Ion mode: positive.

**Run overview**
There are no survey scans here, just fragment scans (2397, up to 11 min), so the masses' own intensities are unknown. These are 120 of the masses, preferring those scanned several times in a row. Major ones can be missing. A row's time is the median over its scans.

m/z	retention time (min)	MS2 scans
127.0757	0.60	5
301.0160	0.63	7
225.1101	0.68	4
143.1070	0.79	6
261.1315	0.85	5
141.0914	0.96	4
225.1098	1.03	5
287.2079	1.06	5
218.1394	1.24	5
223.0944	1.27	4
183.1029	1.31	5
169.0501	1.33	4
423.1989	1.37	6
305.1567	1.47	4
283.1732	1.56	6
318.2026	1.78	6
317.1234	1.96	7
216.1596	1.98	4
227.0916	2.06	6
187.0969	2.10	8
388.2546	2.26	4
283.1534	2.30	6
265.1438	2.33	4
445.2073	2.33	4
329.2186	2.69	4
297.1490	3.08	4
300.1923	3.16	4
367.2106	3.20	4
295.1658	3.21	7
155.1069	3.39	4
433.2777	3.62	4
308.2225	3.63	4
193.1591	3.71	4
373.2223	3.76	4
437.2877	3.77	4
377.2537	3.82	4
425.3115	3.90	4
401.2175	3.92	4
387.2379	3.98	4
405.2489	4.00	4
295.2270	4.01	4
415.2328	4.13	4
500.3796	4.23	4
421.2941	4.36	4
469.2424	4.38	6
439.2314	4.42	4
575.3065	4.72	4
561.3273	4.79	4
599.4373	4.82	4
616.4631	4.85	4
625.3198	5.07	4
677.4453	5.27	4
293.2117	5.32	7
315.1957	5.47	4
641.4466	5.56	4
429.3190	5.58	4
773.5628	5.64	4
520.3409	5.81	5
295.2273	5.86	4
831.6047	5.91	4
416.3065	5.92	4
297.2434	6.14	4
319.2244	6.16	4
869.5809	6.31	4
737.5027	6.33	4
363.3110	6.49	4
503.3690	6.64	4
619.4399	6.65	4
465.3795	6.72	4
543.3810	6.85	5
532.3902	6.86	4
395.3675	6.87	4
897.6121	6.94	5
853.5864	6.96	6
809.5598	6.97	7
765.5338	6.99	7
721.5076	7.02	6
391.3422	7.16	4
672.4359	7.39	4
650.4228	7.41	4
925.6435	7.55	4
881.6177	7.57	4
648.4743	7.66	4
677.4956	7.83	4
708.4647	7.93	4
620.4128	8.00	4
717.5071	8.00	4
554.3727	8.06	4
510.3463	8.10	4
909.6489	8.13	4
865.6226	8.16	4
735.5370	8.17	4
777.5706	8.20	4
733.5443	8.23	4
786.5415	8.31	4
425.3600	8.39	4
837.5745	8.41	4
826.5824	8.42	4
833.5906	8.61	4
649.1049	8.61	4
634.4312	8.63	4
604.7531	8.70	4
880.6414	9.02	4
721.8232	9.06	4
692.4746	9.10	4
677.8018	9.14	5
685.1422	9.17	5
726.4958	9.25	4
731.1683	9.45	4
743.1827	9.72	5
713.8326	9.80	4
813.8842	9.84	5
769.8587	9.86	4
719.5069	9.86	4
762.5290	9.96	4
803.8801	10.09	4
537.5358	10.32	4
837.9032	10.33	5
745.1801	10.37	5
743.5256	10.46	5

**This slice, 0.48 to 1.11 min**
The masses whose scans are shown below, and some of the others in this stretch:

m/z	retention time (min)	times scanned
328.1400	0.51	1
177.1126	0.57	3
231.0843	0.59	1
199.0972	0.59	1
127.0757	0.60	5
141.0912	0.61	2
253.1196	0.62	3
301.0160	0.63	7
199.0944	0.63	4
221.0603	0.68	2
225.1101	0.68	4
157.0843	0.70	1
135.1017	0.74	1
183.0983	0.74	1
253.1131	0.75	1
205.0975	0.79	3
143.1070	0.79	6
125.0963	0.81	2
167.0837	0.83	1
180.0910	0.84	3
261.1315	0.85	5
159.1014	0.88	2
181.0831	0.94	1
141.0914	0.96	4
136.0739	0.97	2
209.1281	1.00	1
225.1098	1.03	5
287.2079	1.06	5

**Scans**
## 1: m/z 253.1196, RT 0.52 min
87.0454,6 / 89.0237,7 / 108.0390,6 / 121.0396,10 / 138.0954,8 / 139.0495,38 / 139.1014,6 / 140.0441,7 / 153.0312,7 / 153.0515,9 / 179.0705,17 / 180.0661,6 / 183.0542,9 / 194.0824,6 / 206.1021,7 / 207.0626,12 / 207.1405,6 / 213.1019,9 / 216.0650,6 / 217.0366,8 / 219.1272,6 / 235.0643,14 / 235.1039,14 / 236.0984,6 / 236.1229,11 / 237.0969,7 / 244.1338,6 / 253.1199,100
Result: By mass alone: 89.0237 C3H5O3+. No formula scored well. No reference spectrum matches.

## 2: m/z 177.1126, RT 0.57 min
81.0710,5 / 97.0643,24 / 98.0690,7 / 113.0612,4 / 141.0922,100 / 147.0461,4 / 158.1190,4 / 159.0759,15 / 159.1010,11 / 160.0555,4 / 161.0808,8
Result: The ion is C8H17O4+. This scan alone may not settle the call.

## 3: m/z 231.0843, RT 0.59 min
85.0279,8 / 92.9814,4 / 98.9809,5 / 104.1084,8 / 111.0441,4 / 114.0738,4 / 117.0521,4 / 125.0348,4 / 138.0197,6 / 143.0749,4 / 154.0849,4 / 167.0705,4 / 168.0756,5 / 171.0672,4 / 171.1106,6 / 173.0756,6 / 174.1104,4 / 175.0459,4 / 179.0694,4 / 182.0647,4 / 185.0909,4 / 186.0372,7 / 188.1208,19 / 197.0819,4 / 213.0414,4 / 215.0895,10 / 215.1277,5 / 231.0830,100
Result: By mass alone: 125.0348 C5H5N2O2+, 85.0279 C4H5O2+. No formula scored well. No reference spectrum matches.

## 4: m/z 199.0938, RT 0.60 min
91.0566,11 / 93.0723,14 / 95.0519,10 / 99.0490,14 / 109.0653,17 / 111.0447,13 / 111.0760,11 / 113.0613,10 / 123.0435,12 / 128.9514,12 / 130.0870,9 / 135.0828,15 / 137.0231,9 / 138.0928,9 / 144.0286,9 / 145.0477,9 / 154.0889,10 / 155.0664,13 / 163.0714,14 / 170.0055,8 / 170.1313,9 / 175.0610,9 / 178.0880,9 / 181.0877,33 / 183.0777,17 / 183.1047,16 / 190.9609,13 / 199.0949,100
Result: Best ion formula, uncertain: C8H16NaO4+. This scan alone may not settle the call.

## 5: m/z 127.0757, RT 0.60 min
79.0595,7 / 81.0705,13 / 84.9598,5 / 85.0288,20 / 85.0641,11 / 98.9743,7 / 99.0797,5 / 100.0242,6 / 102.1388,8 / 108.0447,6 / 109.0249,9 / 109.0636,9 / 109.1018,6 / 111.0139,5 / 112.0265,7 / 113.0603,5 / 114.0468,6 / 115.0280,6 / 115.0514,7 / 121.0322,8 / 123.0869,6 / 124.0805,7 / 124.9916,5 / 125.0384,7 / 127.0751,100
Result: The ion is C7H11O2+.

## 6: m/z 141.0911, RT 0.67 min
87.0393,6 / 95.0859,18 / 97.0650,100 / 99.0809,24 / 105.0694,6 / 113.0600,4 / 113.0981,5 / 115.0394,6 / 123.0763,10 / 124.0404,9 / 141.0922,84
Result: The ion is C8H13O2+.
Candidates for C8H12O2 [M+H]+, with the chance of each:
  0.12 1,4-dioxaspiro[4.5]dec-6-ene, C1=CC2(CCC1)OCCO2
  0.05 9-methylidene-1,4-dioxaspiro[4.4]nonane, C=C1CCCC12OCCO2
  0.04 2,3,5,6,7,8-hexahydro-1,4-benzodioxine, C1CCC2=C(C1)OCCO2
  0.79 something else
Fragment ions:
  141.0922 C8H13O2+ (precursor)
  113.0600 C6H9O2+ (C2H4 lost)
  105.0694 C8H9+ (2 H2O lost)
  99.0809 C6H11O+ (C2H2O lost)
  97.0650 C6H9O+ (C2H4O lost)
  95.0859 C7H11+ (CH2O2 lost)

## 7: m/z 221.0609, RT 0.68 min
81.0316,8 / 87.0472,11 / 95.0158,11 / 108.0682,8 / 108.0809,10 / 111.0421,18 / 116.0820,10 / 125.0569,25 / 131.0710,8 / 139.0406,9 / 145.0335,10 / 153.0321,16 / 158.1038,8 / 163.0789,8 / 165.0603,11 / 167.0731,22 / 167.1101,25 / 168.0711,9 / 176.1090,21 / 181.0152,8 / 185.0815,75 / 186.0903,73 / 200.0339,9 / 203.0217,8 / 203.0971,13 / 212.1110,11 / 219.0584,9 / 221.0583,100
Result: No formula scored well. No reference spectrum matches.

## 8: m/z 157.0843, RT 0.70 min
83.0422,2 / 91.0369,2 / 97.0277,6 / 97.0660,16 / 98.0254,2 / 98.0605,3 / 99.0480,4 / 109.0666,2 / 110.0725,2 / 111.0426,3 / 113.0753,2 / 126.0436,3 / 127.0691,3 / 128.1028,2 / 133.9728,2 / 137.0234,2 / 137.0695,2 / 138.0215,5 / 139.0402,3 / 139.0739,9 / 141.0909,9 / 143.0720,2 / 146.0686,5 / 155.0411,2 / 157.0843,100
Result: Precursor loses H2O to 139.0739, C2H6O to 111.0426. By mass alone: 141.0909 C8H13O2+, 98.0605 C5H8NO+. No formula scored well. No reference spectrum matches.

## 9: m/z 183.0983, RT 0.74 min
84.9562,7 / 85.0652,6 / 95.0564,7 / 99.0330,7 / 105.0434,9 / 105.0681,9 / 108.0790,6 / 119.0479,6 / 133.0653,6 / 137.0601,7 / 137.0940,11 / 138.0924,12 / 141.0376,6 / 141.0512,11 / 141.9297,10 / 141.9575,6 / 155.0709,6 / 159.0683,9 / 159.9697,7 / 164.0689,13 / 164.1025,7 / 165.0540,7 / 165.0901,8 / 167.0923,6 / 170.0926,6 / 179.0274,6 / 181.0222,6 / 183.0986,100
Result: Likely inorganic or metal-containing ion. This scan alone may not settle the call.

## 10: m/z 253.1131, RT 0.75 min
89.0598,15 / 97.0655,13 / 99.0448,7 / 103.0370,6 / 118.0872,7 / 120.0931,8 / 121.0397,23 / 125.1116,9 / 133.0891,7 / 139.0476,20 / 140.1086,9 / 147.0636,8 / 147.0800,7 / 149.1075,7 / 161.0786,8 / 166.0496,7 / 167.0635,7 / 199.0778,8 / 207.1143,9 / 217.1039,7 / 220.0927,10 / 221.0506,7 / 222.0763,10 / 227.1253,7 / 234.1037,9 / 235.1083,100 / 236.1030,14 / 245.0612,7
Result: By mass alone: 149.1075 C9H13N2+. No formula scored well. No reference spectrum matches.

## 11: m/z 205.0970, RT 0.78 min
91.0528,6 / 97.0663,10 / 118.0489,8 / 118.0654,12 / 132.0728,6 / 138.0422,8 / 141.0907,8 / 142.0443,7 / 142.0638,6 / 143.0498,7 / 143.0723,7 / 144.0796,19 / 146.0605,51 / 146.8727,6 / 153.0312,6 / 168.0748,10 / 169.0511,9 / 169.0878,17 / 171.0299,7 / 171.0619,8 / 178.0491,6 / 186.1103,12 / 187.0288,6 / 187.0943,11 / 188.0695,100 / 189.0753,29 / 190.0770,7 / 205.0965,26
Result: Ion C11H13N2O2+, likely [M+H]+ of C11H12N2O2; structure open.
Candidates for C11H12N2O2 [M+H]+, with the chance of each:
  0.14 2-(1H-indol-3-ylmethylamino)acetic acid, O=C(O)CNCc1c[nH]c2ccccc12
  0.09 Tryptophan, NC(Cc1c[nH]c2ccccc12)C(=O)O
  0.77 something else
Fragment ions:
  205.0965 C11H13N2O2+ (precursor)
  188.0695 C11H10NO2+ (NH3 lost)
  146.0605 C9H8NO+ (C2H5NO lost)
  144.0796 C10H10N+ (CH3NO2 lost)
  143.0498 C10H7O+ (CH6N2O lost)
  118.0654 C8H8N+ (C3H5NO2 lost)

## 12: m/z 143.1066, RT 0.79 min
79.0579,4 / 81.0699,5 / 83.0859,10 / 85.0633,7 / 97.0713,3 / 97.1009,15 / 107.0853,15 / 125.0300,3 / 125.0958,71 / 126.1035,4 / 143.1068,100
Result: Ion C8H15O2+, likely [M+H]+ of C8H14O2; structure open.
Candidates for C8H14O2 [M+H]+, with the chance of each:
  0.33 CCCC1CCCC(=O)O1
  0.12 gamma-Octanolactone, CCCCC1CCC(=O)O1
  0.55 something else
Fragment ions:
  143.1068 C8H15O2+ (precursor)
  125.0958 C8H13O+ (H2O lost)
  107.0853 C8H11+ (2 H2O lost)
  97.1009 C7H13+ (CH2O2 lost)
  83.0859 C6H11+ (C2H4O2 lost)
  81.0699 C6H9+ (C2H6O2 lost)

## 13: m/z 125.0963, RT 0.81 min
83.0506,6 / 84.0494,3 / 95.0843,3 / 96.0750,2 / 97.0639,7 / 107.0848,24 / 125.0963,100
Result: Comes out with scan 12, and together they fit one molecule, C8H14O2, as [M+H]+ there and [M+H-H2O]+ here. The ion is then C8H13O+.
Candidates for C8H12O [M+H]+, with the chance of each:
  0.18 3,6-dimethylcyclohex-3-en-1-one, CC1=CCC(C)C(=O)C1
  0.17 6-Methyl-3,5-heptadien-2-one, CC(=O)C=CC=C(C)C
  0.05 4,6-dimethylcyclohex-3-en-1-one, CC1=CCC(=O)C(C)C1
  0.03 3,5,5-trimethyl-2-cyclopenten-1-one, CC1=CC(=O)C(C)(C)C1
  0.57 something else
Fragment ions:
  125.0963 C8H13O+ (precursor)
  107.0848 C8H11+ (H2O lost)
  97.0639 C6H9O+ (C2H4 lost)

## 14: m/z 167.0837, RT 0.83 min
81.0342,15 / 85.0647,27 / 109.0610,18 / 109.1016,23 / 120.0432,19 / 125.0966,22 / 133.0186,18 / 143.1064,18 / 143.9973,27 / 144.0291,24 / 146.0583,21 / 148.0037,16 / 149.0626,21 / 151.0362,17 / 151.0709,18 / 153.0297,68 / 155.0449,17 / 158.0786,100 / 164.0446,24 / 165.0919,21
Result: No formula scored well. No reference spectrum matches.

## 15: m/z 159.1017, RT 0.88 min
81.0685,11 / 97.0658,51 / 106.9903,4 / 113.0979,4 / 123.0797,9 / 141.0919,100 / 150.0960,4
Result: The ion is C8H15O3+. This scan alone may not settle the call.

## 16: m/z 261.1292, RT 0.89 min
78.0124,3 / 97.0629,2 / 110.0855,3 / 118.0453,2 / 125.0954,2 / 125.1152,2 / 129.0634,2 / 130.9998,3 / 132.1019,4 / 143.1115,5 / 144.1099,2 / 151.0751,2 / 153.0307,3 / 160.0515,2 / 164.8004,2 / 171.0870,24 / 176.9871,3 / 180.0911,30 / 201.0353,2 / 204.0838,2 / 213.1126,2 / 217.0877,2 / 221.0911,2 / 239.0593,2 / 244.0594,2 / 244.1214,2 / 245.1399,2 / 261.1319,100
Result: By mass alone: 171.0870 C6H11N4O2+. No formula scored well. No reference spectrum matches.

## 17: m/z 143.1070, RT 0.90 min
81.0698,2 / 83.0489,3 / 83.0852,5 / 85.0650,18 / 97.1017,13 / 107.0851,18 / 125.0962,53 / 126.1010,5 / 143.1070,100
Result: The ion is C8H15O2+.
Fragment ions:
  143.1070 C8H15O2+ (precursor)
  125.0962 C8H13O+ (H2O lost)
  107.0851 C8H11+ (2 H2O lost)
  97.1017 C7H13+ (CH2O2 lost)
  85.0650 C5H9O+ (C3H6O lost)
  83.0852 C6H11+ (C2H4O2 lost)
  83.0489 C5H7O+ (C3H8O lost)
  81.0698 C6H9+ (C2H6O2 lost)

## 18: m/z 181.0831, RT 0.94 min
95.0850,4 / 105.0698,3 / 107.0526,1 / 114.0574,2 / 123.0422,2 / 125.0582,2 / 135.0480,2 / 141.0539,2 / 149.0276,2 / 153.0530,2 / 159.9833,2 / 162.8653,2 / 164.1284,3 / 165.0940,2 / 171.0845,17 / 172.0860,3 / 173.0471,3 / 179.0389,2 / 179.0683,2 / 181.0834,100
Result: Best ion formula, uncertain: C8H14NaO3+. This scan alone may not settle the call.

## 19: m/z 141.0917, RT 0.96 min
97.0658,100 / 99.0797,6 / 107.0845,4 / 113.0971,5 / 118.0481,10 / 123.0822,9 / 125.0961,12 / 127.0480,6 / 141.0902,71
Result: The ion is C8H13O2+. This scan alone may not settle the call.

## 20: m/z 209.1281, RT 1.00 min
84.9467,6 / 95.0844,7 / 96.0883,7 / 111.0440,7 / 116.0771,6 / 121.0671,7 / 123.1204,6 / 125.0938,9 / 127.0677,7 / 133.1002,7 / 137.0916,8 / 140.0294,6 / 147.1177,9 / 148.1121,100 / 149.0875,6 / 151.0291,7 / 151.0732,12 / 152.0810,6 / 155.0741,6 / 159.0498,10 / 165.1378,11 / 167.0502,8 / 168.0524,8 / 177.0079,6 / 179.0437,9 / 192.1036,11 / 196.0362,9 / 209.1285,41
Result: Best ion formula, uncertain: C11H17N2O2+.
Fragment ions:
  209.1285 C11H17N2O2+ (precursor)
  165.1378 C10H17N2+ (CO2 lost)
  148.1121 C10H14N+ (CH3NO2 lost)
  133.1002 C10H13+ (CH4N2O2 lost)
  111.0440 C6H7O2+ (C5H10N2 lost)
  95.0844 C7H11+

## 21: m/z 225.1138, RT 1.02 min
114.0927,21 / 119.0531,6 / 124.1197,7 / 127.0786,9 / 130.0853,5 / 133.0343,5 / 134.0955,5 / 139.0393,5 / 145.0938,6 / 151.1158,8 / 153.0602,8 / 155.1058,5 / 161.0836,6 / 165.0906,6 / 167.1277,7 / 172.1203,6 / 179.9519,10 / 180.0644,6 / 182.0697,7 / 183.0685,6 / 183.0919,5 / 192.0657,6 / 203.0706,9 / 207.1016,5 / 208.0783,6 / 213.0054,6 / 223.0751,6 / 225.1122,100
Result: By mass alone: 139.0393 C7H7O3+, 134.0955 C9H12N+. No formula scored well. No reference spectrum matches.

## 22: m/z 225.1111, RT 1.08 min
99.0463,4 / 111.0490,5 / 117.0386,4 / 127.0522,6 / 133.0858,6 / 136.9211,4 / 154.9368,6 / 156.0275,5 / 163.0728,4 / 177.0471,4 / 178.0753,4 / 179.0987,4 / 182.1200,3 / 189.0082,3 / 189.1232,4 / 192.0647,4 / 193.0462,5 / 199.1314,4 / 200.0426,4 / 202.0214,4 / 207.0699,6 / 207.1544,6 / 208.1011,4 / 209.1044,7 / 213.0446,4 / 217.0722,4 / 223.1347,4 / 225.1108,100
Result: Best ion formula, uncertain: C12H17O4+. This scan alone may not settle the call.

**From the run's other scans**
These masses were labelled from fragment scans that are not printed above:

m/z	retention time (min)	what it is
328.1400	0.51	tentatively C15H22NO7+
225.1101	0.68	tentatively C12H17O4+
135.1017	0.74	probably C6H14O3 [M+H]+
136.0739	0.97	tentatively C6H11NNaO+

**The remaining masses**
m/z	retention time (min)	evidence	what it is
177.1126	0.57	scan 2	probably C8H17O4+
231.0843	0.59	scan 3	unknown
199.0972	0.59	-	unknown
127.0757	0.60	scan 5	probably C7H11O2+
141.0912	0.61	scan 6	C8H13O2+
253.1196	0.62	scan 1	unknown
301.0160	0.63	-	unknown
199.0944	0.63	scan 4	tentatively C8H16NaO4+
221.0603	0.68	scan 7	unknown
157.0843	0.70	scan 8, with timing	probably [M+Na]+ of the molecule that gives 135.1017 (C6H14O3)
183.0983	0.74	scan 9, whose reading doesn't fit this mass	unknown
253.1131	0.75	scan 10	unknown
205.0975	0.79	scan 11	probably C11H12N2O2 [M+H]+
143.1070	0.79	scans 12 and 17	probably C8H14O2 [M+H]+
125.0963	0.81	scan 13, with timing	probably [M+H-H2O]+ of the molecule that gives 143.1070 (C8H14O2)
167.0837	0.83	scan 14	unknown
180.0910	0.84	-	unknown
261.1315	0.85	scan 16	unknown
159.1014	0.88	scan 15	probably C8H15O3+
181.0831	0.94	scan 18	tentatively C8H14NaO3+
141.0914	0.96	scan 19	probably C8H13O2+
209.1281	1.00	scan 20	tentatively C11H17N2O2+
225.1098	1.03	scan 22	tentatively C12H17O4+
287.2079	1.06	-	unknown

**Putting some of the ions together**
- At 0.74 min, 2 masses probably come from one molecule, C6H14O3: 135.1017 [M+H]+ and 157.0843 [M+Na]+.
- At 0.79 min, 2 masses probably come from one molecule, C8H14O2: 143.1070 [M+H]+ and 125.0963 [M+H-H2O]+.